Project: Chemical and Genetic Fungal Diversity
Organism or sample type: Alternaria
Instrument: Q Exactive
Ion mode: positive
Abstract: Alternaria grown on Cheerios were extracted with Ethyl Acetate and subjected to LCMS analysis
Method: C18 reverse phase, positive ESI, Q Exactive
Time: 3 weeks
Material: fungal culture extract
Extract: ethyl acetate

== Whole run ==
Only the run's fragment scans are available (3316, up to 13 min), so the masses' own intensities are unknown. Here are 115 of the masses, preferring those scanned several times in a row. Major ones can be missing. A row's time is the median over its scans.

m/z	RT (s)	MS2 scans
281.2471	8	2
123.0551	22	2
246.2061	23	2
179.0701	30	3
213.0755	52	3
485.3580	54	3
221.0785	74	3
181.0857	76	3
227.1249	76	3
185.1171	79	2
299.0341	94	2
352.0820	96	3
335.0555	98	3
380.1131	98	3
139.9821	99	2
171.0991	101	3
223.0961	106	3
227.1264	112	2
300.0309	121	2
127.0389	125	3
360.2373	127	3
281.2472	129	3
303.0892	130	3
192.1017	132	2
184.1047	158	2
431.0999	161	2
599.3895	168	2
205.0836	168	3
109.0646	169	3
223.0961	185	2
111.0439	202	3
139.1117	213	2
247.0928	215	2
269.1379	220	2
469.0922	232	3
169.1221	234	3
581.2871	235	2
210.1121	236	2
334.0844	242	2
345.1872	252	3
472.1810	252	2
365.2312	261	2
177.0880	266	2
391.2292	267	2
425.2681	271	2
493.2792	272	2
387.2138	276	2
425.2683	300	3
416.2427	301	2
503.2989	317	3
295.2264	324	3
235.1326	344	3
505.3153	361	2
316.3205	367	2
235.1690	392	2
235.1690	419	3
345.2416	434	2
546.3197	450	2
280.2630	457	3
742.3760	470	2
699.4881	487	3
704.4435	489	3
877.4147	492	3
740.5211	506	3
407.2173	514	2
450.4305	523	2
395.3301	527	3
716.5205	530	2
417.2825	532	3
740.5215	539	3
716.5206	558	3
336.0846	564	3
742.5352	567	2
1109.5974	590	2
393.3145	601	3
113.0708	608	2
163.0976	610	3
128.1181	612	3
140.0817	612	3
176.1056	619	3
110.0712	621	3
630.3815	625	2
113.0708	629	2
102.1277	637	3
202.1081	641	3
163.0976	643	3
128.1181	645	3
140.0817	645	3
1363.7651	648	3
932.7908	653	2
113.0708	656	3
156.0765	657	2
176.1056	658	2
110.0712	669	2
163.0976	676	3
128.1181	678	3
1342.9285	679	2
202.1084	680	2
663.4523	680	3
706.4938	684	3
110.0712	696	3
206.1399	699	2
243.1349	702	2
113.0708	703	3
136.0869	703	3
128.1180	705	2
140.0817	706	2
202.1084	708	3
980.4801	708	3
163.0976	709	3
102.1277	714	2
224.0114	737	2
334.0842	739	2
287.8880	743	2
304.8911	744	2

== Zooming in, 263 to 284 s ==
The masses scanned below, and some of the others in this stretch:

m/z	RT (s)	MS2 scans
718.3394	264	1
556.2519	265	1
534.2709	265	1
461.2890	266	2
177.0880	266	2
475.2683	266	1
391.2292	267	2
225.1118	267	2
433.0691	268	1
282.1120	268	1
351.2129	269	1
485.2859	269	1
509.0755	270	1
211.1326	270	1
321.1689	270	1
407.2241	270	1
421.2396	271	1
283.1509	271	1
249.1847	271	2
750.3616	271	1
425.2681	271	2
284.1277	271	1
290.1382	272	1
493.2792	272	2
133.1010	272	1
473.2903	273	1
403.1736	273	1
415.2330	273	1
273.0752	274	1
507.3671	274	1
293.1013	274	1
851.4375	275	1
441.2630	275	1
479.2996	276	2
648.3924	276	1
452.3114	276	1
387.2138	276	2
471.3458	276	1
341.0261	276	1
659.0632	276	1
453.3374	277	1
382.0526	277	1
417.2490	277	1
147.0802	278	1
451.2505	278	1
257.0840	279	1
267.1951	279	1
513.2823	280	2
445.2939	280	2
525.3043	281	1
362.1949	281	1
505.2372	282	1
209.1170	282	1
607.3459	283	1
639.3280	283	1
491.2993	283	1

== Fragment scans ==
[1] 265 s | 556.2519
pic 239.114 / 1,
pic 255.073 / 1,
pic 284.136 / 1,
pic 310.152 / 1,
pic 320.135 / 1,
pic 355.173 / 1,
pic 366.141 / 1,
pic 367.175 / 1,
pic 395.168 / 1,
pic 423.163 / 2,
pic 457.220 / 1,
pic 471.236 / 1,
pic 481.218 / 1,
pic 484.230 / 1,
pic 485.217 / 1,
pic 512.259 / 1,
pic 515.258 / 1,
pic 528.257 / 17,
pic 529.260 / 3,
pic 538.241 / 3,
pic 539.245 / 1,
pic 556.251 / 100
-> Likely formula C29H35N5O5 ([M+Na]+, ion C29H35N5NaO5+). Confidence 0.99. Likely class: Carboxylic acids and derivatives.
Annotated peaks:
556.251 precursor
538.241 C29H33N5NaO4+ (loss of H2O)
528.257 C28H35N5NaO4+ (loss of CO)
485.217 C28H29N4O4+
484.230 C26H31N5NaO3+ (loss of C3H4O2)
471.236 C26H32N4NaO3+ (loss of C3H3NO2)
423.163 C20H24N4NaO5+ (loss of C9H11N)
367.175 C18H24N4NaO3+ (loss of C11H11NO2)
355.173 C17H24N4NaO3+
320.135 C14H18N5O4+
284.136 C14H19N3NaO2+

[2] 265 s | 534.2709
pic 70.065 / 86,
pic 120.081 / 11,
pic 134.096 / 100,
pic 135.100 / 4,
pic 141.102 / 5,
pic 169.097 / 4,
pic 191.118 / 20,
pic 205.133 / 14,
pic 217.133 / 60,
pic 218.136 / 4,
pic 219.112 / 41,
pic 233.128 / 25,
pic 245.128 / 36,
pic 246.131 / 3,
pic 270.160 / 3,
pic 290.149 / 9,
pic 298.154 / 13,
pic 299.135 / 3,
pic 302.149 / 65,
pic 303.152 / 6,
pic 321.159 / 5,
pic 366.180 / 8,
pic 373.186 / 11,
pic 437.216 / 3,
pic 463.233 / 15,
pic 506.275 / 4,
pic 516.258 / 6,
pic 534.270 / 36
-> Comes out with scan 1, and the two masses fit one molecule, C29H35N5O5, as [M+Na]+ there and [M+H]+ here. The ion is then C29H36N5O5+.
Structure candidates for C29H35N5O5 [M+H]+, most likely first:
CC1NC(=O)C(Cc2ccccc2)N(C)C(=O)CNC(=O)C(Cc2ccccc2)NC(=O)C2CCCN2C1=O (in silico) (0.20)
something else (0.80)
Annotated peaks:
534.270 precursor
516.258 C29H34N5O4+ (loss of H2O)
506.275 C28H36N5O4+ (loss of CO)
463.233 C26H31N4O4+ (loss of C3H5NO)
373.186 C19H25N4O4+ (loss of C10H11NO)
366.180 C21H24N3O3+ (loss of C8H12N2O2)
321.159 C20H21N2O2+
302.149 C16H20N3O3+
298.154 C17H20N3O2+
290.149 C15H20N3O3+
245.128 C14H17N2O2+
233.128 C13H17N2O2+
219.112 C12H15N2O2+
217.133 C13H17N2O+
205.133 C12H17N2O+
191.118 C11H15N2O+
141.102 C7H13N2O+
134.096 C9H12N+
120.081 C8H10N+
70.065 C4H8N+

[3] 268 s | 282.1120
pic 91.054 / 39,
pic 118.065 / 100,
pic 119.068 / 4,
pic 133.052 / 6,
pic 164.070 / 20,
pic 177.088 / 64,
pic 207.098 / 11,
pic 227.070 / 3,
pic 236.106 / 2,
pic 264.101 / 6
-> Likely formula C17H15NO3 ([M+H]+, ion C17H16NO3+). Confidence 0.98.
Structure candidates for C17H15NO3 [M+H]+, most likely first:
O=C(Cc1ccccc1)NC(=Cc1ccccc1)C(=O)O (in silico) (0.17)
something else (0.83)
Annotated peaks:
264.101 C17H14NO2+ (loss of H2O)
164.070 C9H10NO2+ (loss of C8H6O)
118.065 C8H8N+ (loss of C9H8O3)
91.054 C7H7+ (loss of C10H9NO3)

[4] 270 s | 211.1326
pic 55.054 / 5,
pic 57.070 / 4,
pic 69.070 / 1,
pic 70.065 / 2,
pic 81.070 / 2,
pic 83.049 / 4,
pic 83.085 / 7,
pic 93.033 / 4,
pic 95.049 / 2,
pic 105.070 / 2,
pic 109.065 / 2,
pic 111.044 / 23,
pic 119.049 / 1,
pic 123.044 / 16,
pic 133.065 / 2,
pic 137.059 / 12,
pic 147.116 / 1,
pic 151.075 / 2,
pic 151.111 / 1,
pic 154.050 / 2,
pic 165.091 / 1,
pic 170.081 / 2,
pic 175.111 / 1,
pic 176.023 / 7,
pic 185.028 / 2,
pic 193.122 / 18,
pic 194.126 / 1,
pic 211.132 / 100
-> Composition C12H19O3+; not identified further. Confidence 1.00.
Annotated peaks:
211.132 precursor
193.122 C12H17O2+ (loss of H2O)
175.111 C12H15O+ (loss of 2 H2O)
165.091 C10H13O2+ (loss of C2H6O)
151.111 C10H15O+ (loss of C2H4O2)
151.075 C9H11O2+ (loss of C3H8O)
147.116 C11H15+ (loss of CH2O2 + H2O)
137.059 C8H9O2+ (loss of C4H10O)
133.065 C9H9O+
123.044 C7H7O2+ (loss of C5H12O)
111.044 C6H7O2+ (loss of C6H12O)
109.065 C7H9O+ (loss of C5H10O2)
105.070 C8H9+ (loss of C4H10O3)
95.049 C6H7O+ (loss of C6H12O2)
93.033 C6H5O+ (loss of C6H14O2)
83.085 C6H11+ (loss of C6H8O3)
83.049 C5H7O+ (loss of C7H12O2)
81.070 C6H9+ (loss of C6H10O3)
69.070 C5H9+ (loss of C7H10O3)
57.070 C4H9+ (loss of C8H10O3)
55.054 C4H7+ (loss of C8H12O3)

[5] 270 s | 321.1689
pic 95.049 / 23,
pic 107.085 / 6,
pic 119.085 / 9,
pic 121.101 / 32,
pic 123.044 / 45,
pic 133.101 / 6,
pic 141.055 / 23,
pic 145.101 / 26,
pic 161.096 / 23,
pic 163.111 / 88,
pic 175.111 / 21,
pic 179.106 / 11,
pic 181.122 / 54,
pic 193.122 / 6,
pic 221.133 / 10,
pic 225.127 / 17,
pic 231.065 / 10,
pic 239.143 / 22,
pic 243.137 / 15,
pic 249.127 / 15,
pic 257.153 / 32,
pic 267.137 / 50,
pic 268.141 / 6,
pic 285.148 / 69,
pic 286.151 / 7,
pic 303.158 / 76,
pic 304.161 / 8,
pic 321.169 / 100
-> Likely formula C18H24O5 ([M+H]+, ion C18H25O5+). Confidence 0.97.
Structure candidates for C18H24O5 [M+H]+, most likely first:
CC12CCC3C(CCC4(O)C(O)C(=O)C=CC34O)C1CCC2=O (0.04)
Tricycloalternarene L, CC(CCC(=O)O)C1=CCC2(C)OC3=C(CC12)C(=O)CCC3O (0.03)
Tricycloalternarene a, CC(CCC(=O)O)C1=CCC2(C)OC3=C(CC12)C(=O)C(O)CC3 (0.03)
something else (0.90)
Annotated peaks:
321.169 precursor
303.158 C18H23O4+ (loss of H2O)
285.148 C18H21O3+ (loss of 2 H2O)
267.137 C18H19O2+ (loss of 3 H2O)
257.153 C17H21O2+ (loss of CH2O2 + H2O)
249.127 C18H17O+
243.137 C16H19O2+ (loss of C2H6O3)
239.143 C17H19O+
225.127 C16H17O+
221.133 C17H17+
193.122 C12H17O2+ (loss of C6H8O3)
181.122 C11H17O2+ (loss of C7H8O3)
179.106 C11H15O2+ (loss of C7H10O3)
175.111 C12H15O+ (loss of C6H10O4)
163.111 C11H15O+ (loss of C7H10O4)
161.096 C11H13O+ (loss of C7H12O4)
145.101 C11H13+ (loss of C7H12O5)
141.055 C7H9O3+ (loss of C11H16O2)
133.101 C10H13+ (loss of C8H12O5)
123.044 C7H7O2+ (loss of C11H18O3)
121.101 C9H13+
119.085 C9H11+
107.085 C8H11+
95.049 C6H7O+

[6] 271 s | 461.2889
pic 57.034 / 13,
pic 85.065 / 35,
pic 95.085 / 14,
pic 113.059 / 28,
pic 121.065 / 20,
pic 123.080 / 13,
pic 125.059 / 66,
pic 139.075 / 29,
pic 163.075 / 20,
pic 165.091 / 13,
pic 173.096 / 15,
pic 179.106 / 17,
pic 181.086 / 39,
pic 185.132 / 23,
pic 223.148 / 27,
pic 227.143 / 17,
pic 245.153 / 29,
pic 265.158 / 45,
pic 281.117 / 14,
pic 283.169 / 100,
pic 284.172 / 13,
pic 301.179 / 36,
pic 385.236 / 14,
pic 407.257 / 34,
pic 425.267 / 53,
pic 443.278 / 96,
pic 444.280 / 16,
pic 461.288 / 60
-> Composition C27H41O6+; not identified further. Confidence 1.00.
Annotated peaks:
461.288 precursor
443.278 C27H39O5+ (loss of H2O)
425.267 C27H37O4+ (loss of 2 H2O)
407.257 C27H35O3+ (loss of 3 H2O)
385.236 C24H33O4+ (loss of C3H8O2)
301.179 C19H25O3+ (loss of C8H16O3)
283.169 C19H23O2+ (loss of C8H18O4)
245.153 C16H21O2+
227.143 C16H19O+
223.148 C17H19+
185.132 C14H17+
181.086 C10H13O3+
179.106 C11H15O2+
173.096 C12H13O+
165.091 C10H13O2+
163.075 C10H11O2+
139.075 C8H11O2+
125.059 C7H9O2+
123.080 C8H11O+
121.065 C8H9O+
113.059 C6H9O2+
95.085 C7H11+
85.065 C5H9O+
57.034 C3H5O+

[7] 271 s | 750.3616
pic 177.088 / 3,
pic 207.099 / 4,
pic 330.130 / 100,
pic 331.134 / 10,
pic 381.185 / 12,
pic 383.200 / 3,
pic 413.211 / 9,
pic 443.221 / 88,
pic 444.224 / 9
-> Ranked ion formulas (unconfirmed): C43H53NNaO9+ 0.09.

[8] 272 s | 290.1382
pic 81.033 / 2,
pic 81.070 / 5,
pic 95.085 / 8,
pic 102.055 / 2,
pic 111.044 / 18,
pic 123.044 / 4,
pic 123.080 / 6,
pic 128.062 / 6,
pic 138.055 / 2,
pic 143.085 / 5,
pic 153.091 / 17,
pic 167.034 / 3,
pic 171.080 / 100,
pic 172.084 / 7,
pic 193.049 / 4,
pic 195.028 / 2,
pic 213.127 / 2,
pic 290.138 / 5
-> Composition C16H20NO4+; not identified further. Confidence 1.00.
Annotated peaks:
290.138 precursor
171.080 C12H11O+ (loss of C4H9NO3)
153.091 C9H13O2+ (loss of C7H7NO2)
143.085 C11H11+ (loss of C5H9NO4)
123.080 C8H11O+ (loss of C8H9NO3)
111.044 C6H7O2+ (loss of C10H13NO2)
95.085 C7H11+ (loss of C9H9NO4)
81.070 C6H9+

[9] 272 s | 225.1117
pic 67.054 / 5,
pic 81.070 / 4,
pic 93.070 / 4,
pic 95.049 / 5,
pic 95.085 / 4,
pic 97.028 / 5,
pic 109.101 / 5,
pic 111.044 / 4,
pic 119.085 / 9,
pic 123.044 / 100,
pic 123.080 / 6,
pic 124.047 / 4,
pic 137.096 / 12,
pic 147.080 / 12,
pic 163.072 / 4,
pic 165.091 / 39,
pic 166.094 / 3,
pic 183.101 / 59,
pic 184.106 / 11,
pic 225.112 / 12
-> Likely formula C12H16O4 ([M+H]+, ion C12H17O4+). Confidence 0.98.
Annotated peaks:
225.112 precursor
183.101 C10H15O3+ (loss of C2H2O)
165.091 C10H13O2+ (loss of C2H4O2)
147.080 C10H11O+ (loss of C2H6O3)
137.096 C9H13O+ (loss of C3H4O3)
123.080 C8H11O+ (loss of C4H6O3)
123.044 C7H7O2+ (loss of C5H10O2)
119.085 C9H11+ (loss of C3H6O4)
111.044 C6H7O2+ (loss of C6H10O2)
109.101 C8H13+ (loss of C4H4O4)
97.028 C5H5O2+ (loss of C7H12O2)
95.049 C6H7O+ (loss of C6H10O3)
93.070 C7H9+ (loss of C5H8O4)
67.054 C5H7+ (loss of C7H10O4)

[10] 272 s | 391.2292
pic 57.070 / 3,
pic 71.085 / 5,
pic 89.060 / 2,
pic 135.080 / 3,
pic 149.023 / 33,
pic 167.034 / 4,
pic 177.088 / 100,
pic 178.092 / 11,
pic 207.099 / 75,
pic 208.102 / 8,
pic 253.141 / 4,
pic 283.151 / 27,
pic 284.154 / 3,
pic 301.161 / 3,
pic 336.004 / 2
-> [M+H]+ of C15H30N6O6: Hexa(methoxymethyl)melamine, COCN(COC)c1nc(N(COC)COC)nc(N(COC)COC)n1. Confidence 0.91. Likely class: Organonitrogen compounds.
Structure candidates for C15H30N6O6 [M+H]+, most likely first:
Hexa(methoxymethyl)melamine, COCN(COC)c1nc(N(COC)COC)nc(N(COC)COC)n1 (0.91)
something else (0.09)
Annotated peaks:
207.099 C8H11N6O+
177.088 C7H9N6+
149.023 C8H5O3+
71.085 C5H11+

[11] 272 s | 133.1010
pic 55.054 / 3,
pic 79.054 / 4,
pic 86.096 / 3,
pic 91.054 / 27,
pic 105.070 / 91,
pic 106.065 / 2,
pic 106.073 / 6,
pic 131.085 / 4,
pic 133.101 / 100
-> Composition C10H13+; not identified further. Confidence 1.00.
Annotated peaks:
133.101 precursor
105.070 C8H9+ (loss of C2H4)
91.054 C7H7+ (loss of C3H6)
79.054 C6H7+ (loss of C4H6)

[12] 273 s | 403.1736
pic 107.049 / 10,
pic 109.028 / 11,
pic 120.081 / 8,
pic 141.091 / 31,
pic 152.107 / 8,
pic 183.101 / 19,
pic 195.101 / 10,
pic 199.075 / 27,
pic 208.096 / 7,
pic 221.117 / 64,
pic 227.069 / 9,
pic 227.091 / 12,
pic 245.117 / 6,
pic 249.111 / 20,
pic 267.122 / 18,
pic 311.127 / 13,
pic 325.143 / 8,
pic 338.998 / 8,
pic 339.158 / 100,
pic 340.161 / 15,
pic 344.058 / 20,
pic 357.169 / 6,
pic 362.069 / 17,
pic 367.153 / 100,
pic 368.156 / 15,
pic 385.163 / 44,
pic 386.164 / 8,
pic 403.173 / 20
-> Tentative composition C22H27O7+. Confidence 0.56.
Annotated peaks:
403.173 precursor
385.163 C22H25O6+ (loss of H2O)
367.153 C22H23O5+ (loss of 2 H2O)
357.169 C21H25O5+ (loss of CH2O2)
339.158 C21H23O4+ (loss of CH2O2 + H2O)
325.143 C20H21O4+ (loss of C2H6O3)
311.127 C19H19O4+ (loss of C3H8O3)
267.122 C14H19O5+ (loss of C8H8O2)
249.111 C14H17O4+ (loss of C8H10O3)
245.117 C15H17O3+ (loss of C7H10O4)
227.091 C11H15O5+ (loss of C11H12O2)
227.069 C14H11O3+ (loss of C8H16O4)
221.117 C13H17O3+ (loss of C9H10O4)
199.075 C13H11O2+
195.101 C11H15O3+
183.101 C10H15O3+
141.091 C8H13O2+
109.028 C6H5O2+
107.049 C7H7O+

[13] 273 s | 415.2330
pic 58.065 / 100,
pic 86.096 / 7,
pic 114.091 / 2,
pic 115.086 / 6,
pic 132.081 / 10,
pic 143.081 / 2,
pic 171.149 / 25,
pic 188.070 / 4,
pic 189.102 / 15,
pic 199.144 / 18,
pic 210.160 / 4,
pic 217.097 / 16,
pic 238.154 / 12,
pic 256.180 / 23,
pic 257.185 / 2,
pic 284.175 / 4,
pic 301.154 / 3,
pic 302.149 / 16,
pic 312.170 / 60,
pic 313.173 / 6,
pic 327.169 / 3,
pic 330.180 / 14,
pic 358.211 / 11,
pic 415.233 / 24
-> [M+H]+, C22H30N4O4, CC(C)CC1NC(=O)C(C)N(C)C(=O)CNC(=O)C(=Cc2ccccc2)N(C)C1=O, Tentoxin [level 2] Isomers are not excluded. (Carboxylic acids and derivatives).
Annotated peaks:
415.233 precursor
358.211 C20H28N3O3+ (loss of C2H3NO)
330.180 C18H24N3O3+ (loss of C4H7NO)
327.169 C19H23N2O3+ (loss of C3H8N2O)
312.170 C18H22N3O2+ (loss of C4H9NO2)
302.149 C16H20N3O3+ (loss of C6H11NO)
301.154 C17H21N2O3+ (loss of C5H10N2O)
284.175 C17H22N3O+ (loss of C5H9NO3)
256.180 C16H22N3+ (loss of C6H9NO4)
238.154 C12H20N3O2+ (loss of C10H11NO2)
217.097 C12H13N2O2+ (loss of C10H18N2O2)
210.160 C11H20N3O+
199.144 C10H19N2O2+
189.102 C11H13N2O+
188.070 C11H10NO2+
171.149 C9H19N2O+
143.081 C6H11N2O2+
132.081 C9H10N+
115.086 C5H11N2O+
114.091 C6H12NO+
86.096 C5H12N+
58.065 C3H8N+

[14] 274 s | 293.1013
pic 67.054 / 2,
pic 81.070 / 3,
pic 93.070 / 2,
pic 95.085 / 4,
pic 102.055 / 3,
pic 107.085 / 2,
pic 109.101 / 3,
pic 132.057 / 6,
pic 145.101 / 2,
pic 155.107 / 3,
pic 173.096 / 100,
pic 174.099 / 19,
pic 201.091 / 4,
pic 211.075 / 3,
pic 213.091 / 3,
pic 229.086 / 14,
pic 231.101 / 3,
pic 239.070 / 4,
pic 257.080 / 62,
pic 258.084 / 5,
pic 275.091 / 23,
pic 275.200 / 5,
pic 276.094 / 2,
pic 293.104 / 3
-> Likely formula C15H16O6 ([M+H]+, ion C15H17O6+). Confidence 0.97.
Structure candidates for C15H16O6 [M+H]+, most likely first:
Altenuene, COc1cc(O)c2c(c1)C1=CC(O)C(O)CC1(C)OC2=O (0.48)
something else (0.52)
Annotated peaks:
293.104 precursor
275.091 C15H15O5+ (loss of H2O)
257.080 C15H13O4+ (loss of 2 H2O)
229.086 C14H13O3+ (loss of CH2O2 + H2O)
201.091 C13H13O2+ (loss of C2H4O4)
173.096 C12H13O+ (loss of C3H4O5)

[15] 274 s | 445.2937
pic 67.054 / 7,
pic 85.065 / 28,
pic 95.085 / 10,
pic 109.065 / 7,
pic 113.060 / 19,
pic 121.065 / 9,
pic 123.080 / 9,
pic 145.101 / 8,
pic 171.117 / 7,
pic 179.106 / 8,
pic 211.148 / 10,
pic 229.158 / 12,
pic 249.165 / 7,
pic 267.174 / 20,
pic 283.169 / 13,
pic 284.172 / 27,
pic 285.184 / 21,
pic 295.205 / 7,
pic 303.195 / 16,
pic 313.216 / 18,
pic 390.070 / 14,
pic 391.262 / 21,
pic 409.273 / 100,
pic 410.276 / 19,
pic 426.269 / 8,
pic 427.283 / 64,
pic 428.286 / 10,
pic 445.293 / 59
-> Composition C27H41O5+; not identified further. Confidence 1.00. Likely class: Steroids and steroid derivatives.
Annotated peaks:
445.293 precursor
427.283 C27H39O4+ (loss of H2O)
409.273 C27H37O3+ (loss of 2 H2O)
391.262 C27H35O2+ (loss of 3 H2O)
313.216 C21H29O2+ (loss of C6H12O3)
303.195 C19H27O3+ (loss of C8H14O2)
295.205 C21H27O+ (loss of C6H14O4)
285.184 C19H25O2+ (loss of C8H16O3)
283.169 C19H23O2+ (loss of C8H18O3)
267.174 C19H23O+ (loss of C8H18O4)
229.158 C16H21O+
211.148 C16H19+
179.106 C11H15O2+
171.117 C13H15+
145.101 C11H13+
123.080 C8H11O+
121.065 C8H9O+
113.060 C6H9O2+
109.065 C7H9O+
95.085 C7H11+
85.065 C5H9O+
67.054 C5H7+

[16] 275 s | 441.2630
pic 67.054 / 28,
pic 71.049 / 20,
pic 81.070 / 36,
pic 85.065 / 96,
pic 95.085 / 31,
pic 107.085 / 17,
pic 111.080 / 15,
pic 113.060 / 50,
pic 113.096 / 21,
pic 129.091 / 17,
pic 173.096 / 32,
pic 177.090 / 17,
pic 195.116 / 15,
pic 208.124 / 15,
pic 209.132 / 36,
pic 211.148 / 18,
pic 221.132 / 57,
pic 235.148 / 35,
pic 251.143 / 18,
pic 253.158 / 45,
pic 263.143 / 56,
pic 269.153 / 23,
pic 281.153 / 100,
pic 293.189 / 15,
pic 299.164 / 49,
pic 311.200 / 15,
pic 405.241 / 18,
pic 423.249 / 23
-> Composition C27H37O5+; not identified further. Confidence 0.99.
Annotated peaks:
405.241 C27H33O3+ (loss of 2 H2O)
311.200 C21H27O2+ (loss of C6H10O3)
299.164 C19H23O3+ (loss of C8H14O2)
293.189 C21H25O+ (loss of C6H12O4)
281.153 C19H21O2+ (loss of C8H16O3)
269.153 C18H21O2+ (loss of C9H16O3)
263.143 C19H19O+ (loss of C8H18O4)
253.158 C18H21O+ (loss of C9H16O4)
251.143 C18H19O+ (loss of C9H18O4)
235.148 C18H19+
221.132 C17H17+
211.148 C16H19+
209.132 C16H17+
208.124 C16H16+•
195.116 C15H15+
177.090 C11H13O2+
173.096 C12H13O+
129.091 C7H13O2+
113.096 C7H13O+
113.060 C6H9O2+
111.080 C7H11O+
107.085 C8H11+
95.085 C7H11+
85.065 C5H9O+
81.070 C6H9+
71.049 C4H7O+
67.054 C5H7+

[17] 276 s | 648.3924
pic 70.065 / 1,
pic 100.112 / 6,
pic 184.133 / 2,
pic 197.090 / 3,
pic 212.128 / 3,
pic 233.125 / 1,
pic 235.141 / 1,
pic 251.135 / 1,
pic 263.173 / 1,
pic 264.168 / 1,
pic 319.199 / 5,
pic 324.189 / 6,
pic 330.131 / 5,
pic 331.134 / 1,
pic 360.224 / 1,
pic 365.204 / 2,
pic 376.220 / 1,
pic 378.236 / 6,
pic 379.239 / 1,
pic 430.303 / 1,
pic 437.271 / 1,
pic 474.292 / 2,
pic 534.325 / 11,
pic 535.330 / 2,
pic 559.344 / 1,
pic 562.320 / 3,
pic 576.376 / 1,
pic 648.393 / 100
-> Likely formula C31H55N5O8 ([M+Na]+, ion C31H55N5NaO8+). Confidence 0.98.
Annotated peaks:
648.393 precursor
576.376 C30H50N5O6+
562.320 C26H45N5NaO7+ (loss of C5H10O)
559.344 C28H48N4NaO6+ (loss of C3H7NO2)
534.325 C25H45N5NaO6+ (loss of C6H10O2)
376.220 C18H31N3NaO4+
360.224 C15H30N5O5+
330.131 C16H21NNaO5+
324.189 C14H27N3NaO4+
319.199 C16H28N2NaO3+
264.168 C12H23N3NaO2+
263.173 C13H24N2NaO2+
235.141 C11H20N2NaO2+
233.125 C11H18N2NaO2+
212.128 C11H18NO3+
197.090 C7H14N2NaO3+
184.133 C10H18NO2+
100.112 C6H14N+
70.065 C4H8N+

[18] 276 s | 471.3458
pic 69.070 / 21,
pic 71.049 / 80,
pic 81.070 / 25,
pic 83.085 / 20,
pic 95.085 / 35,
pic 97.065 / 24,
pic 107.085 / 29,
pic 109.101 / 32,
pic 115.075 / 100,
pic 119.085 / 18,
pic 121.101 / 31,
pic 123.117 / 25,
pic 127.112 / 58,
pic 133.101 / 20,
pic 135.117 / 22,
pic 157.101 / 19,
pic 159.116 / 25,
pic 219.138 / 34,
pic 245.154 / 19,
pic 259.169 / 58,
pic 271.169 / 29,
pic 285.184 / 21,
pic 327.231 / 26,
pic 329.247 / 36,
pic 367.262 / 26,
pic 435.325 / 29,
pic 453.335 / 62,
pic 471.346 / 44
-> Composition C30H47O4+; not identified further. Confidence 1.00.
Annotated peaks:
471.346 precursor
453.335 C30H45O3+ (loss of H2O)
435.325 C30H43O2+ (loss of 2 H2O)
367.262 C25H35O2+ (loss of C5H12O2)
329.247 C22H33O2+ (loss of C8H14O2)
327.231 C22H31O2+ (loss of C8H16O2)
285.184 C19H25O2+ (loss of C11H22O2)
271.169 C18H23O2+
259.169 C17H23O2+
245.154 C16H21O2+
219.138 C14H19O2+
159.116 C12H15+
157.101 C12H13+
135.117 C10H15+
133.101 C10H13+
127.112 C8H15O+
123.117 C9H15+
121.101 C9H13+
119.085 C9H11+
115.075 C6H11O2+
109.101 C8H13+
107.085 C8H11+
97.065 C6H9O+
95.085 C7H11+
83.085 C6H11+
81.070 C6H9+
71.049 C4H7O+
69.070 C5H9+

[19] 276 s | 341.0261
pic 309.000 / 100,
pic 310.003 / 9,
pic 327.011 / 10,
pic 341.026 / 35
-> Likely formula C15H10O8 ([M+Na]+, ion C15H10NaO8+). Confidence 0.99.
Structure candidates for C15H10O8 [M+Na]+, most likely first:
Lateropyrone, COC(=O)c1oc(=O)c2c(O)c3c(=O)cc(C)oc3cc2c1O (0.24)
4-O-Carbomethoxylamellicolic anhydride, COC(=O)c1c(O)c2c3c(c(O)cc(O)c3c1C)C(=O)OC2=O (0.15)
something else (0.61)
Annotated peaks:
341.026 precursor
327.011 C14H8NaO8+ (loss of CH2)

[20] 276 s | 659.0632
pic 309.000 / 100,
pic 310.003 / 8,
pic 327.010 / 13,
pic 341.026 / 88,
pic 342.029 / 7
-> Appears at about the same time as scan 19, and the two masses fit one molecule, C15H10O8, as [M+Na]+ there and [2M+Na]+ here. So this ion is probably C30H20NaO16+.
Annotated peaks:
341.026 C15H10NaO8+
327.010 C14H8NaO8+

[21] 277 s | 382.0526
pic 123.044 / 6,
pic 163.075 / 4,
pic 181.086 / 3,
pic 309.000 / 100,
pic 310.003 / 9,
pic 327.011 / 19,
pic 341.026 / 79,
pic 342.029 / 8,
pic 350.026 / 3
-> Composition C17H13NNaO8+; not identified further. This ion alone may not settle the call. Confidence 0.95.
Annotated peaks:
341.026 C15H10NaO8+ (loss of C2H3N)
327.011 C14H8NaO8+ (loss of C3H5N)
123.044 C7H7O2+

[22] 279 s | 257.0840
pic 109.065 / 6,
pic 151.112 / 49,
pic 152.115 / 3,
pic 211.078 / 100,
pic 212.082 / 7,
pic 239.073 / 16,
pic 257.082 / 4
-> Likely formula C12H16O4S ([M+H]+, ion C12H17O4S+). Confidence 0.94.
Annotated peaks:
257.082 precursor
239.073 C12H15O3S+ (loss of H2O)
211.078 C11H15O2S+ (loss of CH2O2)
151.112 C10H15O+ (loss of C2H2O3S)
109.065 C7H9O+ (loss of C5H8O3S)

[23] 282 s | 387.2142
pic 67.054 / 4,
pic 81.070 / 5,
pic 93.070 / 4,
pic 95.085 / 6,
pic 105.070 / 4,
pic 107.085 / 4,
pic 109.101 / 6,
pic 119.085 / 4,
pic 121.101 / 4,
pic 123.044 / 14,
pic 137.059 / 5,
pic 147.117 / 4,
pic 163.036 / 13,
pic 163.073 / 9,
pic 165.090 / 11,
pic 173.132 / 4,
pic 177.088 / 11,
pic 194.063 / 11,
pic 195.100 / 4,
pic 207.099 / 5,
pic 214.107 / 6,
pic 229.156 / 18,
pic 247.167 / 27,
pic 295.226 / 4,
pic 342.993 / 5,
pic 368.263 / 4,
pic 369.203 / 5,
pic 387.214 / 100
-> Likely formula C21H32O5 ([M+Na]+, ion C21H32NaO5+). This scan alone may not settle the call. Confidence 0.74.
Annotated peaks:
387.214 precursor
369.203 C21H30NaO4+ (loss of H2O)
295.226 C18H31O3+ (loss of C3HNaO2)
247.167 C14H24NaO2+ (loss of C7H8O3)
229.156 C14H22NaO+ (loss of C7H10O4)
207.099 C10H16NaO3+ (loss of C11H16O2)
177.088 C9H14NaO2+
173.132 C13H17+
165.090 C10H13O2+
163.073 C8H12NaO2+
163.036 C7H8NaO3+
147.117 C11H15+
137.059 C8H9O2+
123.044 C7H7O2+
121.101 C9H13+
119.085 C9H11+
109.101 C8H13+
107.085 C8H11+
105.070 C8H9+
95.085 C7H11+
93.070 C7H9+
81.070 C6H9+
67.054 C5H7+

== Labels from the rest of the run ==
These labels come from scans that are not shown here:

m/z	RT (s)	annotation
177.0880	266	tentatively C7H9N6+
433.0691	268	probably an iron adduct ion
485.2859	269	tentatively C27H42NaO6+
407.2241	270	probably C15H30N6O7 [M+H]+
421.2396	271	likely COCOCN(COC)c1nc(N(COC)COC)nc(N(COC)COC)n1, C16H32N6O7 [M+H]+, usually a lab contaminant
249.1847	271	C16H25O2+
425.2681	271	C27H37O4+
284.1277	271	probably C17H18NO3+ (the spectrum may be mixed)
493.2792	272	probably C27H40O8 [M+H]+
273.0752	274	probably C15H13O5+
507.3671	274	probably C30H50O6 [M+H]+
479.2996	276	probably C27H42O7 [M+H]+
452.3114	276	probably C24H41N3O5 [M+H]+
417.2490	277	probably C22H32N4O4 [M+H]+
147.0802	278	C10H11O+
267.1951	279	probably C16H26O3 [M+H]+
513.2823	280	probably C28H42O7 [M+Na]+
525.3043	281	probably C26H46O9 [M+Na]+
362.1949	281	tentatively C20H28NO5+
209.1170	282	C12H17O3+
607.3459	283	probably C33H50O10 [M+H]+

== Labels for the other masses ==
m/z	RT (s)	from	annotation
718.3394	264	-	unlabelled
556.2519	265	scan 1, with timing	probably [M+Na]+ of the molecule that gives 534.2709 (C29H35N5O5)
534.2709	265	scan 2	probably C29H35N5O5 [M+H]+
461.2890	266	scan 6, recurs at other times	C27H41O6+ (perhaps background, or a peak's tail)
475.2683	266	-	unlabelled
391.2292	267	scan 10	Hexa(methoxymethyl)melamine, C15H30N6O6 [M+H]+, usually a lab contaminant
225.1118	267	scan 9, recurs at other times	probably C12H16O4 [M+H]+ (perhaps background, or a peak's tail)
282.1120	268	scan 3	probably C17H15NO3 [M+H]+
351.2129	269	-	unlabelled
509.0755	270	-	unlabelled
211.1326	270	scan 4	C12H19O3+
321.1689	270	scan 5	probably C18H24O5 [M+H]+
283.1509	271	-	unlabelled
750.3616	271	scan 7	unlabelled
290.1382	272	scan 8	C16H20NO4+
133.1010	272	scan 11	C10H13+
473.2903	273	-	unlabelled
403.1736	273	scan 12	tentatively C22H27O7+
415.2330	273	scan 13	putatively Tentoxin or an isomer, C22H30N4O4 [M+H]+
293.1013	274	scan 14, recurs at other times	probably C15H16O6 [M+H]+ (perhaps background, or a peak's tail)
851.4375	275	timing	probably [2M+Na]+ of the molecule that gives 415.2330 (putatively Tentoxin or an isomer)
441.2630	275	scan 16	C27H37O5+
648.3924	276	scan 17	probably C31H55N5O8 [M+Na]+
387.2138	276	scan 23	probably C21H32O5 [M+Na]+
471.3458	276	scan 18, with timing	probably [M+H-2H2O]+ of the molecule that gives 507.3671 (C30H50O6)
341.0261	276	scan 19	probably C15H10O8 [M+Na]+
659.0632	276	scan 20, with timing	probably [2M+Na]+ of the molecule that gives 341.0261 (C15H10O8)
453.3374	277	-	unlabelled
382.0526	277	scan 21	probably C17H13NNaO8+
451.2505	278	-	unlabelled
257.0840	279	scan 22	probably C12H16O4S [M+H]+
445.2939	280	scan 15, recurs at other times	C27H41O5+ (perhaps background, or a peak's tail)
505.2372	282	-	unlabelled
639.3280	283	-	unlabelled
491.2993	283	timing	probably [M+H]+ of the molecule that gives 513.2823 (C28H42O7)

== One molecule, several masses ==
- At 265 s, 2 masses probably come from one molecule, C29H35N5O5: 534.2709 [M+H]+ and 556.2519 [M+Na]+.
- At 273 s, 2 masses probably come from one molecule, putatively Tentoxin or an isomer (C22H30N4O4): 415.2330 [M+H]+ and 851.4375 [2M+Na]+.
- At 274 s, 2 masses probably come from one molecule, C30H50O6: 507.3671 [M+H]+ and 471.3458 [M+H-2H2O]+.
- At 276 s, 2 masses probably come from one molecule, C15H10O8: 341.0261 [M+Na]+ and 659.0632 [2M+Na]+.
- At 280 s, 2 masses probably come from one molecule, C28H42O7: 513.2823 [M+Na]+ and 491.2993 [M+H]+.